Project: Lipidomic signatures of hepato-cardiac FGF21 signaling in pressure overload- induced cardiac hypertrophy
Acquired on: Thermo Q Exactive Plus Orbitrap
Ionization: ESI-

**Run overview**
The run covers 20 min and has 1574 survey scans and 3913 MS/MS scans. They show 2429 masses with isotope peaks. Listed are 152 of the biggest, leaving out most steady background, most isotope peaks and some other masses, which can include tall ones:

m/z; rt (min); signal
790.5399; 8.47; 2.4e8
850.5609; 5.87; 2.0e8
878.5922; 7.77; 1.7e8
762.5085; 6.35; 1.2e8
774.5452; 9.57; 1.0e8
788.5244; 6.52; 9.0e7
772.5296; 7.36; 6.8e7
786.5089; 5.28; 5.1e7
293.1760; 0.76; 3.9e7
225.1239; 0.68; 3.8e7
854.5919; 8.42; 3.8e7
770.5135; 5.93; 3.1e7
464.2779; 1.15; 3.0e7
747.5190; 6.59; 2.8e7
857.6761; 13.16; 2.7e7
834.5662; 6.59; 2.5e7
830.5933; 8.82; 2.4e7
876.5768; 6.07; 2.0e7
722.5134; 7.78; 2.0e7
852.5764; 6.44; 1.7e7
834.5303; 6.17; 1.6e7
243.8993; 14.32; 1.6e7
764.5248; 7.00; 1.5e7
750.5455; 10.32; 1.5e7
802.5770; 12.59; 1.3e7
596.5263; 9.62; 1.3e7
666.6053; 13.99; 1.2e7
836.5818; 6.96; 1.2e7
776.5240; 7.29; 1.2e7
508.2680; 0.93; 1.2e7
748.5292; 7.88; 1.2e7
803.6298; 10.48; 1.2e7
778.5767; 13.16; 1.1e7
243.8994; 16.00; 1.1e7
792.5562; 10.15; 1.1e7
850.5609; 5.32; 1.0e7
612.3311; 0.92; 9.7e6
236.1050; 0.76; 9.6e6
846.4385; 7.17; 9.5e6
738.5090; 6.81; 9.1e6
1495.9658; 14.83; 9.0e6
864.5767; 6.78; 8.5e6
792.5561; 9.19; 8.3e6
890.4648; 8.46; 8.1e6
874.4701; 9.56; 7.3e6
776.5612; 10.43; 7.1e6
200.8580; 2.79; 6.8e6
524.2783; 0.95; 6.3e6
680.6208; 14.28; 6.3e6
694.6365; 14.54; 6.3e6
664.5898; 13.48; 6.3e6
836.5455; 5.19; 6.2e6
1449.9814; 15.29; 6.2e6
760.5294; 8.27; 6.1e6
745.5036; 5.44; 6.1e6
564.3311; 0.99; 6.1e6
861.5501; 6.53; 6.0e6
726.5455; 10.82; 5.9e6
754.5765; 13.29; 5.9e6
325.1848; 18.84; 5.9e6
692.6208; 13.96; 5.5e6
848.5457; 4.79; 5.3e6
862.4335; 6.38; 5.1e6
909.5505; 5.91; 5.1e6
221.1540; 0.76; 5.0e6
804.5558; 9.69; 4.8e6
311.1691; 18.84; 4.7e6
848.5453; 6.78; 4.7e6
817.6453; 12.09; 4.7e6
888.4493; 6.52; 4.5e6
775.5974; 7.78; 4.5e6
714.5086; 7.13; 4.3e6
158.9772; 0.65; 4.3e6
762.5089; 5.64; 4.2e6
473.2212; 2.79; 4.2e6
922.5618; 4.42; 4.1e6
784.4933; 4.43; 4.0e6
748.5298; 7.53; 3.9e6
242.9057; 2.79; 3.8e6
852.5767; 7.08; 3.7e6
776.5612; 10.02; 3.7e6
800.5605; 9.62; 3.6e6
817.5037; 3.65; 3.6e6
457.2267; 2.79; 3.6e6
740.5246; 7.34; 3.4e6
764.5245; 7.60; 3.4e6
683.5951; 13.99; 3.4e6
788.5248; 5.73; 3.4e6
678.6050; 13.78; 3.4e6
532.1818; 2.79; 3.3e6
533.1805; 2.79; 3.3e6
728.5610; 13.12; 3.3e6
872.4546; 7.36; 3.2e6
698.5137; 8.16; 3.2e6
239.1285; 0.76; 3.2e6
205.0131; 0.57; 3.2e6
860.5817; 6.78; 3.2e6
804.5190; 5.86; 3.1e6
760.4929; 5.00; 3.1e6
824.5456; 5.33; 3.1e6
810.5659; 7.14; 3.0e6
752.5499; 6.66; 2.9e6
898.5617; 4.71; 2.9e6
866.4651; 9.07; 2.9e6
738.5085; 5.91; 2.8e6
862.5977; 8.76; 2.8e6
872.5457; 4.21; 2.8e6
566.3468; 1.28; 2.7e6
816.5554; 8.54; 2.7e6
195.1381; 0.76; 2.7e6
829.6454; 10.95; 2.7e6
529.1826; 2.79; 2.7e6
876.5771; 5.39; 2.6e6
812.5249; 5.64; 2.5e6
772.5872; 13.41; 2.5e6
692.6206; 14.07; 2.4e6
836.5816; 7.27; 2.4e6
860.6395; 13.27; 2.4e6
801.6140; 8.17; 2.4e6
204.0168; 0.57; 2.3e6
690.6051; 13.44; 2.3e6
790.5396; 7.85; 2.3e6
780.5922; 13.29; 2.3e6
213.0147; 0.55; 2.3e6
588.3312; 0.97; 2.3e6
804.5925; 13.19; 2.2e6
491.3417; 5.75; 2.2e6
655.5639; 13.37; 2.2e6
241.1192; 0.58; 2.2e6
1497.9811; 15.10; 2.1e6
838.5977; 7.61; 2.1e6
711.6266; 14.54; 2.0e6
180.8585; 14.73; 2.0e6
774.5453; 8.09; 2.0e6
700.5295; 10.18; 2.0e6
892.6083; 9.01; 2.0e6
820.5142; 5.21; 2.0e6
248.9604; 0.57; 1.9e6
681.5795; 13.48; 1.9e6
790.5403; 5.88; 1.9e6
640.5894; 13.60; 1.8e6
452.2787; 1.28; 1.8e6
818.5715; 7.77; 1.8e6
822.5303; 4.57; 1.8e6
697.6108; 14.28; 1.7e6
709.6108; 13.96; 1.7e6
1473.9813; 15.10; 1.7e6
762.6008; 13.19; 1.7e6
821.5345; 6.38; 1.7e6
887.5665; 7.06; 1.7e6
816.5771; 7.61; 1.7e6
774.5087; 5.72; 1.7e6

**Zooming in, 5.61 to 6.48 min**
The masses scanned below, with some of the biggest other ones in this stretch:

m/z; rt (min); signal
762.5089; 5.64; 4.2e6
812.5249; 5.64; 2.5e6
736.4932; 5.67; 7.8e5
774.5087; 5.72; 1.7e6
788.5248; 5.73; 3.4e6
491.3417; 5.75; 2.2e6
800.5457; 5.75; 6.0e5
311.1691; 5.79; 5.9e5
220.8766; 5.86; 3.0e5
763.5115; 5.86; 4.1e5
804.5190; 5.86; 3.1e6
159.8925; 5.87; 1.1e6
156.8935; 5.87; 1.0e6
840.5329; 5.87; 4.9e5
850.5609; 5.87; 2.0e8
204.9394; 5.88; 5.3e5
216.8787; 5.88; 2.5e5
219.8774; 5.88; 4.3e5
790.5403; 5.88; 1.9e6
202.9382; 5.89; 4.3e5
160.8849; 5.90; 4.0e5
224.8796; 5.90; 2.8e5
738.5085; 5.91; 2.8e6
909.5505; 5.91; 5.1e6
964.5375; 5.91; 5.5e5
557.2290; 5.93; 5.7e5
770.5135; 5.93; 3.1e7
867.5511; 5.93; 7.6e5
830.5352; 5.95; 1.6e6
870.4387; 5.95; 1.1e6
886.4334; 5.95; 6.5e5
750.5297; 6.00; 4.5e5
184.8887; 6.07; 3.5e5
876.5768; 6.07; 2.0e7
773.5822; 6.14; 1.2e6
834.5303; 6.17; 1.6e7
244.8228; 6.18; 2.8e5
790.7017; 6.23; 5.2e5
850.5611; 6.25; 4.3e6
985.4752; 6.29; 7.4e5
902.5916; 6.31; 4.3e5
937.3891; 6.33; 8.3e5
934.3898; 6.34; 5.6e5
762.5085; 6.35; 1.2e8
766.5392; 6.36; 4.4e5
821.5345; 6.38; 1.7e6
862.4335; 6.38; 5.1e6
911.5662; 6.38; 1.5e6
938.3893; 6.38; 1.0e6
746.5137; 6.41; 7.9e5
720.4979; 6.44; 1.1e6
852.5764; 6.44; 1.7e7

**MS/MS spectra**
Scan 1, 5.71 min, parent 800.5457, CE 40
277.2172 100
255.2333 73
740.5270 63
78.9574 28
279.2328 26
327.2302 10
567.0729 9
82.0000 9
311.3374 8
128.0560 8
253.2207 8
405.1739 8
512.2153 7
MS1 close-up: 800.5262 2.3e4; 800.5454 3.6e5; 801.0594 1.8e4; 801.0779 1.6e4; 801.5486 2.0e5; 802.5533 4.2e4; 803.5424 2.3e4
The fragments point to phosphatidylcholine: PC 16:0_18:3, C42H78NO8P, [M+HCOO]-.
Assigned peaks: 327.2302 = C15H36O5P- | 279.2328 = C18H31O2- | 277.2172 = C18H29O2- | 255.2333 = C16H31O2-

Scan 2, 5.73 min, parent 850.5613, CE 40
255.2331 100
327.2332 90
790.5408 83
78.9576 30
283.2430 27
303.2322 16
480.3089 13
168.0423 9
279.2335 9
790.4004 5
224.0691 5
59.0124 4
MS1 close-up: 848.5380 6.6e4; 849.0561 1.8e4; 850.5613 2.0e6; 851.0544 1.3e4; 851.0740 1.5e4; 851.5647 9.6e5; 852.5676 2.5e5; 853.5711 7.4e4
Fragments are those of a phosphatidylcholine. Mass fits PC 16:0_22:6, C46H80NO8P, as [M+HCOO]-.
Assigned peaks: 790.5408 = C45H77NO8P- (C2H4O2 lost) | 480.3089 = C23H47NO7P- | 327.2332 = C22H31O2- | 303.2322 = C20H31O2- | 283.2430 = C21H31- | 279.2335 = C18H31O2- | 255.2331 = C16H31O2- | 224.0691 = C7H15NO5P- | 168.0423 = C4H11NO4P-

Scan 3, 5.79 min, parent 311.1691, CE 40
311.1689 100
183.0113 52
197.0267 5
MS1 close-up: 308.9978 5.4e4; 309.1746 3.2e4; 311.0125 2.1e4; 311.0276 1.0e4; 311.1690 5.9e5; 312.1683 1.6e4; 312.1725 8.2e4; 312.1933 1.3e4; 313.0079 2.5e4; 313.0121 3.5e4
C17H27O3S-; most likely C17H28O3S as [M-H]-. No structure assigned. Estimated probability 0.98. Class: Benzene and substituted derivatives.
Assigned peaks: 311.1689 = C17H27O3S- precursor | 197.0267 = C9H9O3S- | 183.0113 = C8H7O3S-
Candidates for C17H28O3S [M-H]-, with the chance of each: 4-undecan-3-ylbenzenesulfonic acid, CCCCCCCCC(CC)c1ccc(S(=O)(=O)O)cc1 (13%) | 4-undecan-6-ylbenzenesulfonic acid, CCCCCC(CCCCC)c1ccc(S(=O)(=O)O)cc1 (11%) | C11-LAS, CCCCCCC(CCCC)c1ccc(S(=O)(=O)O)cc1 (7%) | 4-undecan-2-ylbenzenesulfonic acid, CCCCCCCCCC(C)c1ccc(S(=O)(=O)O)cc1 (7%) | something else (62%)

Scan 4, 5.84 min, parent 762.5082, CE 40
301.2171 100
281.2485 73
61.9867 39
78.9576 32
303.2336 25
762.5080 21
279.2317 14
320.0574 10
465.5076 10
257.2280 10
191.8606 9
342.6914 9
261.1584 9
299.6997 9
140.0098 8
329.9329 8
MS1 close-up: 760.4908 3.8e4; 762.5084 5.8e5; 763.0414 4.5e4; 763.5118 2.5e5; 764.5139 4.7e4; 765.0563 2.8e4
The ion is C43H73NO8P-. Estimated probability 0.99. Class: Glycerophospholipids.
Assigned peaks: 762.5080 = C43H73NO8P- precursor | 303.2336 = C20H31O2- | 301.2171 = C20H29O2- | 281.2485 = C18H33O2- | 257.2280 = C19H29-

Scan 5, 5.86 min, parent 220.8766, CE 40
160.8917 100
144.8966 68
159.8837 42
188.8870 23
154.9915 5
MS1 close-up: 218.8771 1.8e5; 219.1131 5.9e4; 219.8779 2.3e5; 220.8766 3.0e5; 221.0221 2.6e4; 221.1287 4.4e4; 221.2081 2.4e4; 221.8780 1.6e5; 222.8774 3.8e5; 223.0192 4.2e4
Likely inorganic or metal-containing ion. Estimated probability 0.80.

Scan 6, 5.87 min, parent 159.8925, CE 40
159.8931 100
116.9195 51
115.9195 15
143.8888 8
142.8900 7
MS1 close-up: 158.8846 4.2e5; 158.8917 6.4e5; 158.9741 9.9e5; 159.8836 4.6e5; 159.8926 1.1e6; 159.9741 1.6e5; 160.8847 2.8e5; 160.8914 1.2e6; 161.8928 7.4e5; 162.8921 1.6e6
Likely inorganic or metal-containing ion. Estimated probability 0.80.

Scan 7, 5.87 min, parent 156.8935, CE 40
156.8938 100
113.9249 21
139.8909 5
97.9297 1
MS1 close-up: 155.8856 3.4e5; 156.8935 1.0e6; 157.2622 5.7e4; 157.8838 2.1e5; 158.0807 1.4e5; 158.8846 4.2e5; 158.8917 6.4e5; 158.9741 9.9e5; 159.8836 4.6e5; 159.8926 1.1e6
Likely inorganic or metal-containing ion. Estimated probability 0.80.

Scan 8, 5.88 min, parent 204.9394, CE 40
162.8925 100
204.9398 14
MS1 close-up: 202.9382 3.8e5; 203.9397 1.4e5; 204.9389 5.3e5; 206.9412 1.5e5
Likely inorganic or metal-containing ion. Estimated probability 0.80.

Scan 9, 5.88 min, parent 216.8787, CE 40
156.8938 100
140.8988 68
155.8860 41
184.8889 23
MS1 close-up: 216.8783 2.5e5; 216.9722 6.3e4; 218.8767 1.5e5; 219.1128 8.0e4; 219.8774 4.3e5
Likely inorganic or metal-containing ion. Estimated probability 0.80.

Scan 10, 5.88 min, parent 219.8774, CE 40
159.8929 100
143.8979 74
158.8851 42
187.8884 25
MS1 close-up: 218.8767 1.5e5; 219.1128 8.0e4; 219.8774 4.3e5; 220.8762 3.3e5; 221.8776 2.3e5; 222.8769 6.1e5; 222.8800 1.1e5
Likely inorganic or metal-containing ion. Estimated probability 0.80.

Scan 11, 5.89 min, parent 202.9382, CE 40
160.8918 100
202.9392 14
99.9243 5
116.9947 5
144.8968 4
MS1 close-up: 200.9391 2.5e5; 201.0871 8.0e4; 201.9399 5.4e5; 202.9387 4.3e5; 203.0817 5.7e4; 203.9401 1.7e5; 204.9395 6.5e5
Likely inorganic or metal-containing ion. Estimated probability 0.80.

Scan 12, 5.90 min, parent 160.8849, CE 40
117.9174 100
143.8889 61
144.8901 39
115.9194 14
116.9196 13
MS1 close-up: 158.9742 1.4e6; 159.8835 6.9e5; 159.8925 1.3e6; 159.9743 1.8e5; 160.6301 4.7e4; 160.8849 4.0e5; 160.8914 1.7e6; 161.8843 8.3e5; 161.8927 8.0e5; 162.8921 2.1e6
Likely inorganic or metal-containing ion. Estimated probability 0.80. The spectrum may be mixed.

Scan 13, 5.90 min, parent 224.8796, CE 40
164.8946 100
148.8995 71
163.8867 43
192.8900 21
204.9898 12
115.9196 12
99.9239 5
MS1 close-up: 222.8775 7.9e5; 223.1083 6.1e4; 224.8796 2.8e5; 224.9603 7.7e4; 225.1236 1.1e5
Likely inorganic or metal-containing ion. Estimated probability 0.80.

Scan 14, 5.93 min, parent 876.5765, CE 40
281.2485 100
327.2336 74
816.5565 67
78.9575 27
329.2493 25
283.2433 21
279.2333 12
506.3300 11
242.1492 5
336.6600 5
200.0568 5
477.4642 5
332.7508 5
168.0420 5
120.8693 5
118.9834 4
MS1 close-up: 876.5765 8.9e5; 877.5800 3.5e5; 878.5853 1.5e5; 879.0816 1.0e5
phosphatidylcholine; PC 18:1_22:6; C48H82NO8P; [M+HCOO]-. Chain lengths come from the fragments; sn-positions and double-bond positions are open.
Assigned peaks: 816.5565 = C47H79NO8P- (C2H4O2 lost) | 329.2493 = C22H33O2- | 327.2336 = C22H31O2- | 283.2433 = C21H31- | 281.2485 = C18H33O2- | 279.2333 = C18H31O2- | 200.0568 = C8H10NO5-

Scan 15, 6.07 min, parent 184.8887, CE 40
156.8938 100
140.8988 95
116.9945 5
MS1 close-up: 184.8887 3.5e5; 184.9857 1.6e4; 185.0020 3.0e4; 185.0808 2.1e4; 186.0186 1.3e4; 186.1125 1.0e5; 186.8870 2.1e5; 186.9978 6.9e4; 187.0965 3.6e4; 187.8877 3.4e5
Likely inorganic or metal-containing ion. Estimated probability 0.80.

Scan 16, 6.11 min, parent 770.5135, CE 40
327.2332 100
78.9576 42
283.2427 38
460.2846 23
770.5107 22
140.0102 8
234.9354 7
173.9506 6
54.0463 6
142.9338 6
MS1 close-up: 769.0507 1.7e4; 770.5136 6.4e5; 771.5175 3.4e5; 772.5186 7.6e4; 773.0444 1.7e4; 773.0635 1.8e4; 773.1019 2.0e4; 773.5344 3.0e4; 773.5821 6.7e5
C45H73NO7P-; most likely C45H74NO7P as [M-H]-. No structure assigned. Estimated probability 0.98. Class: Glycerophospholipids.
Assigned peaks: 770.5107 = C45H73NO7P- precursor | 460.2846 = C30H38NO3- | 327.2332 = C22H31O2- | 283.2427 = C21H31-

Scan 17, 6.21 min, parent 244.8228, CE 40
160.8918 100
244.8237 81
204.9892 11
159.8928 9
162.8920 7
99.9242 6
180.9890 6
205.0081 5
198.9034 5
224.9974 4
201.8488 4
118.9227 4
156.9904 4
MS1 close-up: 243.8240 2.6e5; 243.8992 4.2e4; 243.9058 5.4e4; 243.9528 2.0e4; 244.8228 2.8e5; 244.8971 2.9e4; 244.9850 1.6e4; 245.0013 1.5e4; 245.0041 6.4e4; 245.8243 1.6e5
Likely inorganic or metal-containing ion. Estimated probability 0.80.

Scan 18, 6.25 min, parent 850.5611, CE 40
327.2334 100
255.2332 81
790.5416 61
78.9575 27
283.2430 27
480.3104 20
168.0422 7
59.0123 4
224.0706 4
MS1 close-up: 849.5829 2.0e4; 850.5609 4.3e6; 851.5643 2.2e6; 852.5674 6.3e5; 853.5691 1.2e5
Fragments are those of a phosphatidylcholine. Mass fits PC 16:0_22:6, C46H80NO8P, as [M+HCOO]-.
Assigned peaks: 327.2334 = C22H31O2- | 283.2430 = C21H31- | 255.2332 = C16H31O2- | 224.0706 = C14H10NO2- | 168.0422 = C4H11NO4P-

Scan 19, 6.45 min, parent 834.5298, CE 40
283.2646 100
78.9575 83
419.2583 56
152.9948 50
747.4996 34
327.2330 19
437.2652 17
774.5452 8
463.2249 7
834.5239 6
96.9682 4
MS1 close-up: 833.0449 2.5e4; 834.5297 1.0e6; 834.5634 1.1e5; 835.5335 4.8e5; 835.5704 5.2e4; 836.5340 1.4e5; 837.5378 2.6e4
Fragments are those of a phosphatidylserine. Mass fits PS 18:0_22:6, C46H78NO10P, as [M-H]-. Chain lengths come from the fragments; sn-positions and double-bond positions are open.
Assigned peaks: 834.5239 = C46H77NO10P- precursor | 463.2249 = C25H36O6P- | 419.2583 = C28H35O3- | 327.2330 = C22H31O2- | 283.2646 = C18H35O2- | 152.9948 = C3H6O5P-

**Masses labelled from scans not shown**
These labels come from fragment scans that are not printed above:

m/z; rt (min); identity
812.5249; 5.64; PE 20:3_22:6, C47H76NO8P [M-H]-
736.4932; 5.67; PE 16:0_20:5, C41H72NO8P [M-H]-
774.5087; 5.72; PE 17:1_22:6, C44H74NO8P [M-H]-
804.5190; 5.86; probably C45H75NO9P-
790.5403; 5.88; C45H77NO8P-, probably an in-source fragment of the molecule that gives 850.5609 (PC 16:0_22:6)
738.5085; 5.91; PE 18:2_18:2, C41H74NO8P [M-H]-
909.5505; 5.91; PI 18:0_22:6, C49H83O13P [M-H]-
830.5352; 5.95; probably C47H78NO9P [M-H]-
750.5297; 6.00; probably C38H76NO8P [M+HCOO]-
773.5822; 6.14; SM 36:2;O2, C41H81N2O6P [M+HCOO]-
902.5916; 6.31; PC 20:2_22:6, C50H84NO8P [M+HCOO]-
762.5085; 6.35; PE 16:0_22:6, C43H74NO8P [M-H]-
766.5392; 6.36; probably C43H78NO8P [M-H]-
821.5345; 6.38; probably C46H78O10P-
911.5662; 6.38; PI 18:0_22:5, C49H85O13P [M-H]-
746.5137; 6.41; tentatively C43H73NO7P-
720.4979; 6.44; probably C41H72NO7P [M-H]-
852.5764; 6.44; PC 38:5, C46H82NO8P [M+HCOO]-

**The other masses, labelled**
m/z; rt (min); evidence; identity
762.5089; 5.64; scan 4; C43H73NO8P-
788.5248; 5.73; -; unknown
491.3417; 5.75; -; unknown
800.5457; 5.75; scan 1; PC 16:0_18:3, C42H78NO8P [M+HCOO]-
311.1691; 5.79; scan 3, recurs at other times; probably C17H28O3S [M-H]- (perhaps background, or a peak's tail)
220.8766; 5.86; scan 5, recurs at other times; probably an inorganic or metal-containing ion (perhaps background, or a peak's tail)
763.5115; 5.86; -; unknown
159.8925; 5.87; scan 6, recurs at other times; probably an inorganic or metal-containing ion (perhaps background, or a peak's tail)
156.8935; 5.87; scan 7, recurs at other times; probably an inorganic or metal-containing ion (perhaps background, or a peak's tail)
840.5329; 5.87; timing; probably [M+Cl]- of the molecule that gives 850.5609 (PC 16:0_22:6)
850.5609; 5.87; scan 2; PC 16:0_22:6, C46H80NO8P [M+HCOO]-
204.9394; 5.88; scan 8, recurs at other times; probably an inorganic or metal-containing ion (perhaps background, or a peak's tail)
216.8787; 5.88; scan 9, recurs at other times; probably an inorganic or metal-containing ion (perhaps background, or a peak's tail)
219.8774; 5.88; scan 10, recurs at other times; probably an inorganic or metal-containing ion (perhaps background, or a peak's tail)
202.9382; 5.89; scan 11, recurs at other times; probably an inorganic or metal-containing ion (perhaps background, or a peak's tail)
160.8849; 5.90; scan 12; probably an inorganic or metal-containing ion
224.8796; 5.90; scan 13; probably an inorganic or metal-containing ion
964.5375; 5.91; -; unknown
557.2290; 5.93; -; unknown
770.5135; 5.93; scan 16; probably C45H74NO7P [M-H]-
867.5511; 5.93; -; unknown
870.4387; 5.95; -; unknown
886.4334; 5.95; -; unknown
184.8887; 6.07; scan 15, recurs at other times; probably an inorganic or metal-containing ion (perhaps background, or a peak's tail)
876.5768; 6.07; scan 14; PC 18:1_22:6, C48H82NO8P [M+HCOO]-
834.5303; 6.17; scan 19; PS 18:0_22:6, C46H78NO10P [M-H]-
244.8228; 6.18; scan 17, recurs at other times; probably an inorganic or metal-containing ion (perhaps background, or a peak's tail)
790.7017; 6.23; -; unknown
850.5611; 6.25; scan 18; PC 16:0_22:6, C46H80NO8P [M+HCOO]-
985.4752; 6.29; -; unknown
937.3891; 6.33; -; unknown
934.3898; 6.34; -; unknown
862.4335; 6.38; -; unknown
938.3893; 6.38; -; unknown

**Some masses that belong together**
- At 5.87 min, 3 masses probably come from one molecule, PC 16:0_22:6 (C46H80NO8P): 850.5609 [M+HCOO]-, 840.5329 [M+Cl]- and 790.5403 fragment.